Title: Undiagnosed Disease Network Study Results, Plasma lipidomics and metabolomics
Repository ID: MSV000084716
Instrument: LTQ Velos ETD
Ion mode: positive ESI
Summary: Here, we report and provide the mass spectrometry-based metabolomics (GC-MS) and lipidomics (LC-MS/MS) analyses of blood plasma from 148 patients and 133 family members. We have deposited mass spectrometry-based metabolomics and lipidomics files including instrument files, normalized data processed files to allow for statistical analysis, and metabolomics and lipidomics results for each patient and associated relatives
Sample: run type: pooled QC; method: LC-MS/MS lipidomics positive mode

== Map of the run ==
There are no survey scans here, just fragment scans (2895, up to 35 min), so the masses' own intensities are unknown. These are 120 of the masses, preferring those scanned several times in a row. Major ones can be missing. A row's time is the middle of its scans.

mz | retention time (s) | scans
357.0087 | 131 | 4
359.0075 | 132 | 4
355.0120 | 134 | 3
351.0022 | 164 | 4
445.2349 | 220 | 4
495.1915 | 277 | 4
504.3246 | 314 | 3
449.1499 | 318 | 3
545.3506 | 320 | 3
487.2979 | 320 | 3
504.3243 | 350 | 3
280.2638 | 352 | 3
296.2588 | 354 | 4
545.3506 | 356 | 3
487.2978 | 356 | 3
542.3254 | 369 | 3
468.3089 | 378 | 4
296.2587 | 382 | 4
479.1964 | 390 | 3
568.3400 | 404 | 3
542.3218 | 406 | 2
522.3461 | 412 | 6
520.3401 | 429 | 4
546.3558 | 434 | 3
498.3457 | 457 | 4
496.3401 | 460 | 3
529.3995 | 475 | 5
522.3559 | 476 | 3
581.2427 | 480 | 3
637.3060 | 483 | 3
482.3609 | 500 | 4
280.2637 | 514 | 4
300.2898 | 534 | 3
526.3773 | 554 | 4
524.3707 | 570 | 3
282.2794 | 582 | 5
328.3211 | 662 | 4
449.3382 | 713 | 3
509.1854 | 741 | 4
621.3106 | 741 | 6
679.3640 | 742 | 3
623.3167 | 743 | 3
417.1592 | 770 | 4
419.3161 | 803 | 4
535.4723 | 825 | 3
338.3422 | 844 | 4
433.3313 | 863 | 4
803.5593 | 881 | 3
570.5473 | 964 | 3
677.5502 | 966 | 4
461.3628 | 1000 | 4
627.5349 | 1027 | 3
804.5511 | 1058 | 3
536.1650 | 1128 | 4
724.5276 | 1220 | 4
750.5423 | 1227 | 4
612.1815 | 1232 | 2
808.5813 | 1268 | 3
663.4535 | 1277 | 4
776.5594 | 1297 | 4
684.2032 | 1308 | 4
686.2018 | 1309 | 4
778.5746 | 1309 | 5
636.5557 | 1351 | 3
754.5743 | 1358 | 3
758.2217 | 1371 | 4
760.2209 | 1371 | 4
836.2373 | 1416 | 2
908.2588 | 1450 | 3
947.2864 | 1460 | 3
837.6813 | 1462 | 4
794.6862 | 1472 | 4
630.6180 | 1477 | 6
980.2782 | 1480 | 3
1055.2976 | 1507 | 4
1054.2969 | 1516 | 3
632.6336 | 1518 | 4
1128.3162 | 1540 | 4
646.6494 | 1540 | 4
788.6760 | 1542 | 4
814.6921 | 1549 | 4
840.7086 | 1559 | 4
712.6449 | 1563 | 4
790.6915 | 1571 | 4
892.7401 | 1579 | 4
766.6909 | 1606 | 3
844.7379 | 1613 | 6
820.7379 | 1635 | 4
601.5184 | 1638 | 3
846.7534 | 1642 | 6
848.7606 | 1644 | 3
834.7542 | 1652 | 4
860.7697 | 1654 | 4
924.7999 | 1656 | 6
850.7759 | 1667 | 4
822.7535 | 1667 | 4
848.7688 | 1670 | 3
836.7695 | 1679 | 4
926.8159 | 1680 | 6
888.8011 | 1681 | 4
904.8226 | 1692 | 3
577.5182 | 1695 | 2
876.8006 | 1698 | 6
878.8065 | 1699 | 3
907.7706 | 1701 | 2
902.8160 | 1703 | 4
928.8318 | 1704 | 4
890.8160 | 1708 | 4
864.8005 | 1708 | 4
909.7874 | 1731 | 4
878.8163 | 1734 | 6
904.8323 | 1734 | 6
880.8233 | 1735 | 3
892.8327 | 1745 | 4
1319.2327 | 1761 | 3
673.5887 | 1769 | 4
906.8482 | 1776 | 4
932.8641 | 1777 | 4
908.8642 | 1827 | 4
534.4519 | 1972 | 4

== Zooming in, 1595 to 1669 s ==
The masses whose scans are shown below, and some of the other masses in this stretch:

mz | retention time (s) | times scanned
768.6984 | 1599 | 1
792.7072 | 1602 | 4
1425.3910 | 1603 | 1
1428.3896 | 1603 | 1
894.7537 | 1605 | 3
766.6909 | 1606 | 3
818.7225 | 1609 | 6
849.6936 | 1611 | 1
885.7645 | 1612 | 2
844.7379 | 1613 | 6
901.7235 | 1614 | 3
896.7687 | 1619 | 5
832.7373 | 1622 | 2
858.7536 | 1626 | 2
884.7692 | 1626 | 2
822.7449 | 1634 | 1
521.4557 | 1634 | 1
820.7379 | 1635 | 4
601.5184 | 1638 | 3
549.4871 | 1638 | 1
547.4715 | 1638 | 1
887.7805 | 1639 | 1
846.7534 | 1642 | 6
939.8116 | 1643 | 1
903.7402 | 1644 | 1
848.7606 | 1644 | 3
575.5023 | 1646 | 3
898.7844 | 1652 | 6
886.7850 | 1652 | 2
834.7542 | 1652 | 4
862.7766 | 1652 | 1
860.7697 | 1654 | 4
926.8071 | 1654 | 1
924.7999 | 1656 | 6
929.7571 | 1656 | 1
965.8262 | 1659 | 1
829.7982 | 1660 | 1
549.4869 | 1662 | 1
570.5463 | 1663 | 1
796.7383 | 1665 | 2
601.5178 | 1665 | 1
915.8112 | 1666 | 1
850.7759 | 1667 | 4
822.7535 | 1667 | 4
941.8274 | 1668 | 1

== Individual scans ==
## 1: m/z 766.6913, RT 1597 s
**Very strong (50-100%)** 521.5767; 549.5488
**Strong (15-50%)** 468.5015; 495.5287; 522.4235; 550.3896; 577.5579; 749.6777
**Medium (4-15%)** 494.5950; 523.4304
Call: Tentative composition C47H92NO6+. This scan alone may not settle the call.

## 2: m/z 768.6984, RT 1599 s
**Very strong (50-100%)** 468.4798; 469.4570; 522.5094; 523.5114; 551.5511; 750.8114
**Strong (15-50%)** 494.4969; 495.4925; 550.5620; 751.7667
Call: Tentative composition C47H92NO6+. The selected precursor is its M+2 isotope peak.

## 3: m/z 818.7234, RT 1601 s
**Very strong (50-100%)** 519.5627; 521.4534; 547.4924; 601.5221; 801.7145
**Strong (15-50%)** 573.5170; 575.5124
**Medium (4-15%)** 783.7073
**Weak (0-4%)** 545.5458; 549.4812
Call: Likely formula C51H92O6 ([M+NH4]+, ion C51H96NO6+).

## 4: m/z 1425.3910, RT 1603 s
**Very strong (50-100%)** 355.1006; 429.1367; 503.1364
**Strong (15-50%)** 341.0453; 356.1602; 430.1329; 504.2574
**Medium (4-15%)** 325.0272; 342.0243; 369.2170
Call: Likely siloxane background ion. This scan alone may not settle the call.

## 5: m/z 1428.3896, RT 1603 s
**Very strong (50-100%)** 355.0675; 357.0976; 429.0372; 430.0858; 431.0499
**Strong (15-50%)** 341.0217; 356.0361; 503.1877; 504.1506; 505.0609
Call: Likely siloxane background ion. This scan alone may not settle the call.

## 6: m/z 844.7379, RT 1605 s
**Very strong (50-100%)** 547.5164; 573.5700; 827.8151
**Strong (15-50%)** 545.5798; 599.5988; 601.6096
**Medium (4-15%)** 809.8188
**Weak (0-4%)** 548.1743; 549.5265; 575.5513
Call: Tentative composition C53H98NO6+.

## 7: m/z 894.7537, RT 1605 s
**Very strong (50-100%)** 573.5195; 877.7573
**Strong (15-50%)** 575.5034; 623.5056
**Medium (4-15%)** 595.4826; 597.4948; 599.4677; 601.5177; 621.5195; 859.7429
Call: Ion formula C57H100NO6+; adduct and structure open.

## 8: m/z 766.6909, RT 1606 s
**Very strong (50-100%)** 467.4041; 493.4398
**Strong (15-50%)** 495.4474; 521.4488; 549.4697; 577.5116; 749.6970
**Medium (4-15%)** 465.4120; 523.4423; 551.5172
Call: Ion formula C47H92NO6+; adduct and structure open. This scan alone may not settle the call. Some main peaks are unassigned, so the spectrum may be mixed.

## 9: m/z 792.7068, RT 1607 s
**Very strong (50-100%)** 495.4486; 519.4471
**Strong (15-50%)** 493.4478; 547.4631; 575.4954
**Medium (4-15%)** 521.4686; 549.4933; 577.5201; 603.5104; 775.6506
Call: Ion formula C49H94NO6+; adduct and structure open.

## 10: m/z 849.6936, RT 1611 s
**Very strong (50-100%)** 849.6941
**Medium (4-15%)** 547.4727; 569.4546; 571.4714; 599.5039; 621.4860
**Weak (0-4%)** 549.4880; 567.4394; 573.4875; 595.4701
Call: Tentative composition C53H94NaO6+.
Annotated peaks:
  621.4860: C39H66NaO4+
  849.6941: C53H94NaO6+ precursor

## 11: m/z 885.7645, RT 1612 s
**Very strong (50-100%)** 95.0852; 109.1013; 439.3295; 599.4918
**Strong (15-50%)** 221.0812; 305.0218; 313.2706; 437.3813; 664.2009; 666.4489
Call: Ion formula C55H101N2O6+; adduct and structure open. Another ion of the same compound would help confirm this.

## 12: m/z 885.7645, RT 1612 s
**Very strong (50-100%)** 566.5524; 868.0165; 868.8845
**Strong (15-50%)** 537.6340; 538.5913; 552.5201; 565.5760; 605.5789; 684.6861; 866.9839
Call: Tentative composition C55H101N2O6+. Another ion of the same compound would help confirm this.

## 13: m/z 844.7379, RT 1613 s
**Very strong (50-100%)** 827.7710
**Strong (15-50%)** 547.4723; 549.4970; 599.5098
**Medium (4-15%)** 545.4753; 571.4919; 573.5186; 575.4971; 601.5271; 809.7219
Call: Tentative composition C53H98NO6+.

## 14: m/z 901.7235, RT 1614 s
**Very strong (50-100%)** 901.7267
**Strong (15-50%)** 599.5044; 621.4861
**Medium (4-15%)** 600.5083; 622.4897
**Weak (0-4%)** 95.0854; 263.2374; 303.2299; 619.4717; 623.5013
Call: Tentative composition C57H98NaO6+.
Annotated peaks:
  95.0854: C7H11+
  263.2374: C18H31O+
  303.2299: C18H32NaO2+
  901.7267: C57H98NaO6+ precursor

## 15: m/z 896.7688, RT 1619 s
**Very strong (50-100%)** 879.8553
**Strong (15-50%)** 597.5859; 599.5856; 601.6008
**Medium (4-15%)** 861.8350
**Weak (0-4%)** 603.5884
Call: Ion formula C57H102NO6+; adduct and structure open. This scan alone may not settle the call. Some main peaks are unassigned, so the spectrum may be mixed.

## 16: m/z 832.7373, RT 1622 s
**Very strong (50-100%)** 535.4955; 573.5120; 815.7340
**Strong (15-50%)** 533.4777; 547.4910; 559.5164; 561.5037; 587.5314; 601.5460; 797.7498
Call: Tentative composition C52H98NO6+. Class: Glycerolipids.
Annotated peaks:
  533.4777: C31H65O6+
  547.4910: C32H67O6+
  601.5460: C39H71NO3+•
  815.7340: C52H97NO5+•

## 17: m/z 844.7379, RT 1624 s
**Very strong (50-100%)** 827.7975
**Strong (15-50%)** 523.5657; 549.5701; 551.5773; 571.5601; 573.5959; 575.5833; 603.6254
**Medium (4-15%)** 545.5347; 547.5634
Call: Tentative composition C53H98NO6+.

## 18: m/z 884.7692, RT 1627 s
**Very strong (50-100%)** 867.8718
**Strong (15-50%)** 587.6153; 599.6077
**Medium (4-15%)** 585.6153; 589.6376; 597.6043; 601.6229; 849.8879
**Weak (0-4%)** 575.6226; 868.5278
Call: Tentative composition C56H102NO6+. Some main peaks are unassigned, so the spectrum may be mixed.

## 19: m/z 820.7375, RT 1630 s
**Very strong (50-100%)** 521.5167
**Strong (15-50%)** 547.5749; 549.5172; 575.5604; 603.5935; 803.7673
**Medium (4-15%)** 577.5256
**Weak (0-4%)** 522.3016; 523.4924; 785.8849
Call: Ion formula C51H98NO6+; adduct and structure open. This scan alone may not settle the call.

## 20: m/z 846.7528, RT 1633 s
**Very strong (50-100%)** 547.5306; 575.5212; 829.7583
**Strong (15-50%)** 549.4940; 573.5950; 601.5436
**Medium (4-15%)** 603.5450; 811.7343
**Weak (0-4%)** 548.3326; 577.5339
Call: Ion formula C53H100NO6+; adduct and structure open. This scan alone may not settle the call.

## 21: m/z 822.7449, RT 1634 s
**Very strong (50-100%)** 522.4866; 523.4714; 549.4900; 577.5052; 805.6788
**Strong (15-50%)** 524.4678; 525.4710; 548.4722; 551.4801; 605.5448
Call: Tentative composition C51H98NO6+. The selected precursor is its M+2 isotope peak.

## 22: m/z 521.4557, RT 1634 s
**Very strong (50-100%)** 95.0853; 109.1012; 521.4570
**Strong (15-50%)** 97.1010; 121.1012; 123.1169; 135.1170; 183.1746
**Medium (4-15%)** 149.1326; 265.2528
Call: Likely formula C33H62O5 ([M+H-H2O]+, ion C33H61O4+). Class: Glycerolipids.
Annotated peaks:
  95.0853: C7H11+
  97.1010: C7H13+
  109.1012: C8H13+
  121.1012: C9H13+
  123.1169: C9H15+
  135.1170: C10H15+
  149.1326: C11H17+
  183.1746: C12H23O+
  265.2528: C18H33O+
  521.4570: C33H61O4+ precursor

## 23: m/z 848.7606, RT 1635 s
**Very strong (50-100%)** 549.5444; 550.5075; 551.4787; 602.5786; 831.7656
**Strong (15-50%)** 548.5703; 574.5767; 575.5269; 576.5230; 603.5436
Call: Tentative composition C53H100NO6+. The selected precursor is its M+2 isotope peak.

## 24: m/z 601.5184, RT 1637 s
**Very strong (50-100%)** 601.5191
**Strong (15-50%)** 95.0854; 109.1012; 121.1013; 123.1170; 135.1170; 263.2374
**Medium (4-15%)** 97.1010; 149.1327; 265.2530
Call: Likely formula C39H70O5 ([M+H-H2O]+, ion C39H69O4+).
Annotated peaks:
  95.0854: C7H11+
  97.1010: C7H13+
  109.1012: C8H13+
  121.1013: C9H13+
  123.1170: C9H15+
  135.1170: C10H15+
  149.1327: C11H17+
  263.2374: C18H31O+
  265.2530: C18H33O+
  601.5191: C39H69O4+ precursor

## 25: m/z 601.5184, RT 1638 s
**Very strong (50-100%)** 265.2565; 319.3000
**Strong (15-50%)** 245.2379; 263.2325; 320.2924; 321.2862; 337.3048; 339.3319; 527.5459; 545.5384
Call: Tentative composition C39H69O4+.

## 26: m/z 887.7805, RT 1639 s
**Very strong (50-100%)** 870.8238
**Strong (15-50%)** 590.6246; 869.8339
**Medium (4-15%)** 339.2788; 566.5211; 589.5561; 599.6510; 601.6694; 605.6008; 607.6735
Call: Tentative composition C55H103N2O6+. Another ion of the same compound would help confirm this.

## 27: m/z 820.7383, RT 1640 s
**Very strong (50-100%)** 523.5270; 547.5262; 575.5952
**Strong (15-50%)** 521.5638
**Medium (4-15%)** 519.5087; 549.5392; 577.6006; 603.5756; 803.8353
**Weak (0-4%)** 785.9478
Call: Ion formula C51H98NO6+; adduct and structure open. This scan alone may not settle the call.

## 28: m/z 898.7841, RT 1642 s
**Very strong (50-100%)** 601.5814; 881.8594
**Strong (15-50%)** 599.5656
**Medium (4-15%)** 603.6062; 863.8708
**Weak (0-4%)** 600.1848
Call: Tentative composition C57H104NO6+. Some main peaks are unassigned, so the spectrum may be mixed.

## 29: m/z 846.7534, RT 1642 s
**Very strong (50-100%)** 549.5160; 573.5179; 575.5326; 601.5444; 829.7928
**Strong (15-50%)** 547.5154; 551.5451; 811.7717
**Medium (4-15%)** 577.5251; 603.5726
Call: Tentative composition C53H100NO6+.

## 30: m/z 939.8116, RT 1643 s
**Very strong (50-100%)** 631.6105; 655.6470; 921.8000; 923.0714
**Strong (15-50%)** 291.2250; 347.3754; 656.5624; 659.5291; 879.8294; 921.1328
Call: Tentative composition C59H107N2O6+. Another ion of the same compound would help confirm this.
Annotated peaks:
  631.6105: C41H79N2O2+
  656.5624: C42H74NO4+
  921.8000: C59H105N2O5+

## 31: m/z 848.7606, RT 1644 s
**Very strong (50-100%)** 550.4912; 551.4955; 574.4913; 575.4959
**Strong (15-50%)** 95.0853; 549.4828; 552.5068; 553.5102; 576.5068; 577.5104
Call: Ion formula C53H100NO6+; adduct and structure open. The selected precursor is its M+2 isotope peak.

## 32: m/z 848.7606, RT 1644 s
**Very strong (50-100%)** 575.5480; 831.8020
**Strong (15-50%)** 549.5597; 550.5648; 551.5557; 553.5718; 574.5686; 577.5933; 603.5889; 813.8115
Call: Ion formula C53H100NO6+; adduct and structure open. The selected precursor is its M+2 isotope peak.

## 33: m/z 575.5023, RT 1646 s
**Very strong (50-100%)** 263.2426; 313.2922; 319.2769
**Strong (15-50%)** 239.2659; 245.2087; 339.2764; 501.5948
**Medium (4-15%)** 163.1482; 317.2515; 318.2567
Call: Tentative composition C37H67O4+.

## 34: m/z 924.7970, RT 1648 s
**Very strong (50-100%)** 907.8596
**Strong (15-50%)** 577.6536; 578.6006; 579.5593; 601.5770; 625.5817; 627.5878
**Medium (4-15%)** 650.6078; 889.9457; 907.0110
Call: Ion formula C59H106NO6+; adduct and structure open. This scan alone may not settle the call.

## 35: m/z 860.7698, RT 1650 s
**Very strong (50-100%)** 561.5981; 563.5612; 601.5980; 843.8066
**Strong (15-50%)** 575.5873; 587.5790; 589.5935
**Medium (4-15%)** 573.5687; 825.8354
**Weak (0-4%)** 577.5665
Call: Ion formula C54H102NO6+; adduct and structure open. This scan alone may not settle the call.

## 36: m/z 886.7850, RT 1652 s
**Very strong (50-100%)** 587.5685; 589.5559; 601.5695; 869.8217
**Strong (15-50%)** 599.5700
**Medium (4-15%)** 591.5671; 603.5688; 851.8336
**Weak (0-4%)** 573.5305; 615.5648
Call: Tentative composition C56H104NO6+.

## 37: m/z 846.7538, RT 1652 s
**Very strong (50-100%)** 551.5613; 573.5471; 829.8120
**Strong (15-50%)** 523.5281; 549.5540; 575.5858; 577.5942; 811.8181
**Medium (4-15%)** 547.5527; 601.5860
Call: Tentative composition C53H100NO6+.
Annotated peaks:
  573.5471: C35H73O5+
  577.5942: C39H77O2+

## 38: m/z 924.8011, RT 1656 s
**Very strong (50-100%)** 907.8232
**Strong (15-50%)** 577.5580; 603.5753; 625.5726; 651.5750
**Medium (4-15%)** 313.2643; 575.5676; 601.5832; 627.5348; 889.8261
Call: Ion formula C59H106NO6+; adduct and structure open. This scan alone may not settle the call.

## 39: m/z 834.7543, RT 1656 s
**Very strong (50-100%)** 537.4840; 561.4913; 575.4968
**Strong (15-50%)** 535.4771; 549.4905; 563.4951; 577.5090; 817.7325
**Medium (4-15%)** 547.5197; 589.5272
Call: Ion formula C52H100NO6+; adduct and structure open. This scan alone may not settle the call.

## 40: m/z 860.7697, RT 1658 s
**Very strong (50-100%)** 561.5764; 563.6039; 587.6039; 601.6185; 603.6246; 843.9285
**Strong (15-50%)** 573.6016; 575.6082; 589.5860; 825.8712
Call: Tentative composition C54H102NO6+.

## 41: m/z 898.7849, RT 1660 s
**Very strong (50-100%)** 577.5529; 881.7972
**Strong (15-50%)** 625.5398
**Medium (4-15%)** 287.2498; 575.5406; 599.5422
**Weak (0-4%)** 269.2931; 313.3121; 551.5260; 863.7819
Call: Tentative composition C57H104NO6+.
Annotated peaks:
  575.5406: C38H71O3+
  577.5529: C38H73O3+
  599.5422: C40H71O3+
  625.5398: C38H73O6+

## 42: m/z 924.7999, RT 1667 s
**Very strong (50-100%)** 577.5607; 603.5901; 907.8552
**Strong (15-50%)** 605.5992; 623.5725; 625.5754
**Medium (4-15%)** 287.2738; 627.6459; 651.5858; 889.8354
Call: Tentative composition C59H106NO6+.

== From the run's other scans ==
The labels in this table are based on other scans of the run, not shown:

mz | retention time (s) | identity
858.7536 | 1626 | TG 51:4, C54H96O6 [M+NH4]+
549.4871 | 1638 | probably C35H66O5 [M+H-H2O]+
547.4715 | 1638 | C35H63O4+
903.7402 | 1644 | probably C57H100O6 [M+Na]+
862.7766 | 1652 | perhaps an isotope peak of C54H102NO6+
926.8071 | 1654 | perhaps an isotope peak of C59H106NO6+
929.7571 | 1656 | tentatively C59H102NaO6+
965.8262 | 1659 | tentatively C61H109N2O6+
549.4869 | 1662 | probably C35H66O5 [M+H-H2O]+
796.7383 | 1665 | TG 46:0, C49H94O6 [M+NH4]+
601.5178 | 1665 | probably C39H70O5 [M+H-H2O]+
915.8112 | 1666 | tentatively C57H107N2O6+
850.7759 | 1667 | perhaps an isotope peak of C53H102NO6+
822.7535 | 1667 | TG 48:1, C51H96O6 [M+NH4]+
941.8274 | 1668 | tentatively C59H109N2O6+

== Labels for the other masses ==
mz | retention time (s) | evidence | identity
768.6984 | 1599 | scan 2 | perhaps an isotope peak of C47H92NO6+
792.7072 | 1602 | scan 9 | probably C49H94NO6+
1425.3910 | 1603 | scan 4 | probably a siloxane background ion
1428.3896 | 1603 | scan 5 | probably a siloxane background ion
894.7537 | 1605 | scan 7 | probably C57H100NO6+
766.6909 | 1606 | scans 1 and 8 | tentatively C47H92NO6+
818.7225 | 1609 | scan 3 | probably C51H92O6 [M+NH4]+
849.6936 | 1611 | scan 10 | tentatively C53H94NaO6+
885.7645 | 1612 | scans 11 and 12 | probably C55H101N2O6+
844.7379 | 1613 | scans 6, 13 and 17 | tentatively C53H98NO6+
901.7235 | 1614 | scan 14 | tentatively C57H98NaO6+
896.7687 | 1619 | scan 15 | probably C57H102NO6+ (the spectrum may be mixed)
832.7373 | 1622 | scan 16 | tentatively C52H98NO6+
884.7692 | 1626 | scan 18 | tentatively C56H102NO6+ (the spectrum may be mixed)
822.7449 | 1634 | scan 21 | perhaps an isotope peak of C51H98NO6+
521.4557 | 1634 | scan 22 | probably C33H62O5 [M+H-H2O]+
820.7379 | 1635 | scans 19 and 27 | probably C51H98NO6+
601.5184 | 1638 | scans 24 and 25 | probably C39H70O5 [M+H-H2O]+
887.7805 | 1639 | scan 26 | tentatively C55H103N2O6+
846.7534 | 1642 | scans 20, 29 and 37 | probably C53H100NO6+
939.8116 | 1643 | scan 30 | tentatively C59H107N2O6+
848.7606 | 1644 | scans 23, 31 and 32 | perhaps an isotope peak of C53H100NO6+
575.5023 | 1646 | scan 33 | tentatively C37H67O4+
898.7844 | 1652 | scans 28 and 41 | tentatively C57H104NO6+ (the spectrum may be mixed)
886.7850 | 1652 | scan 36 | tentatively C56H104NO6+
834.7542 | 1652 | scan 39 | probably C52H100NO6+
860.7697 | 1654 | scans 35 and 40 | probably C54H102NO6+
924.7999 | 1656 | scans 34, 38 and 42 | probably C59H106NO6+
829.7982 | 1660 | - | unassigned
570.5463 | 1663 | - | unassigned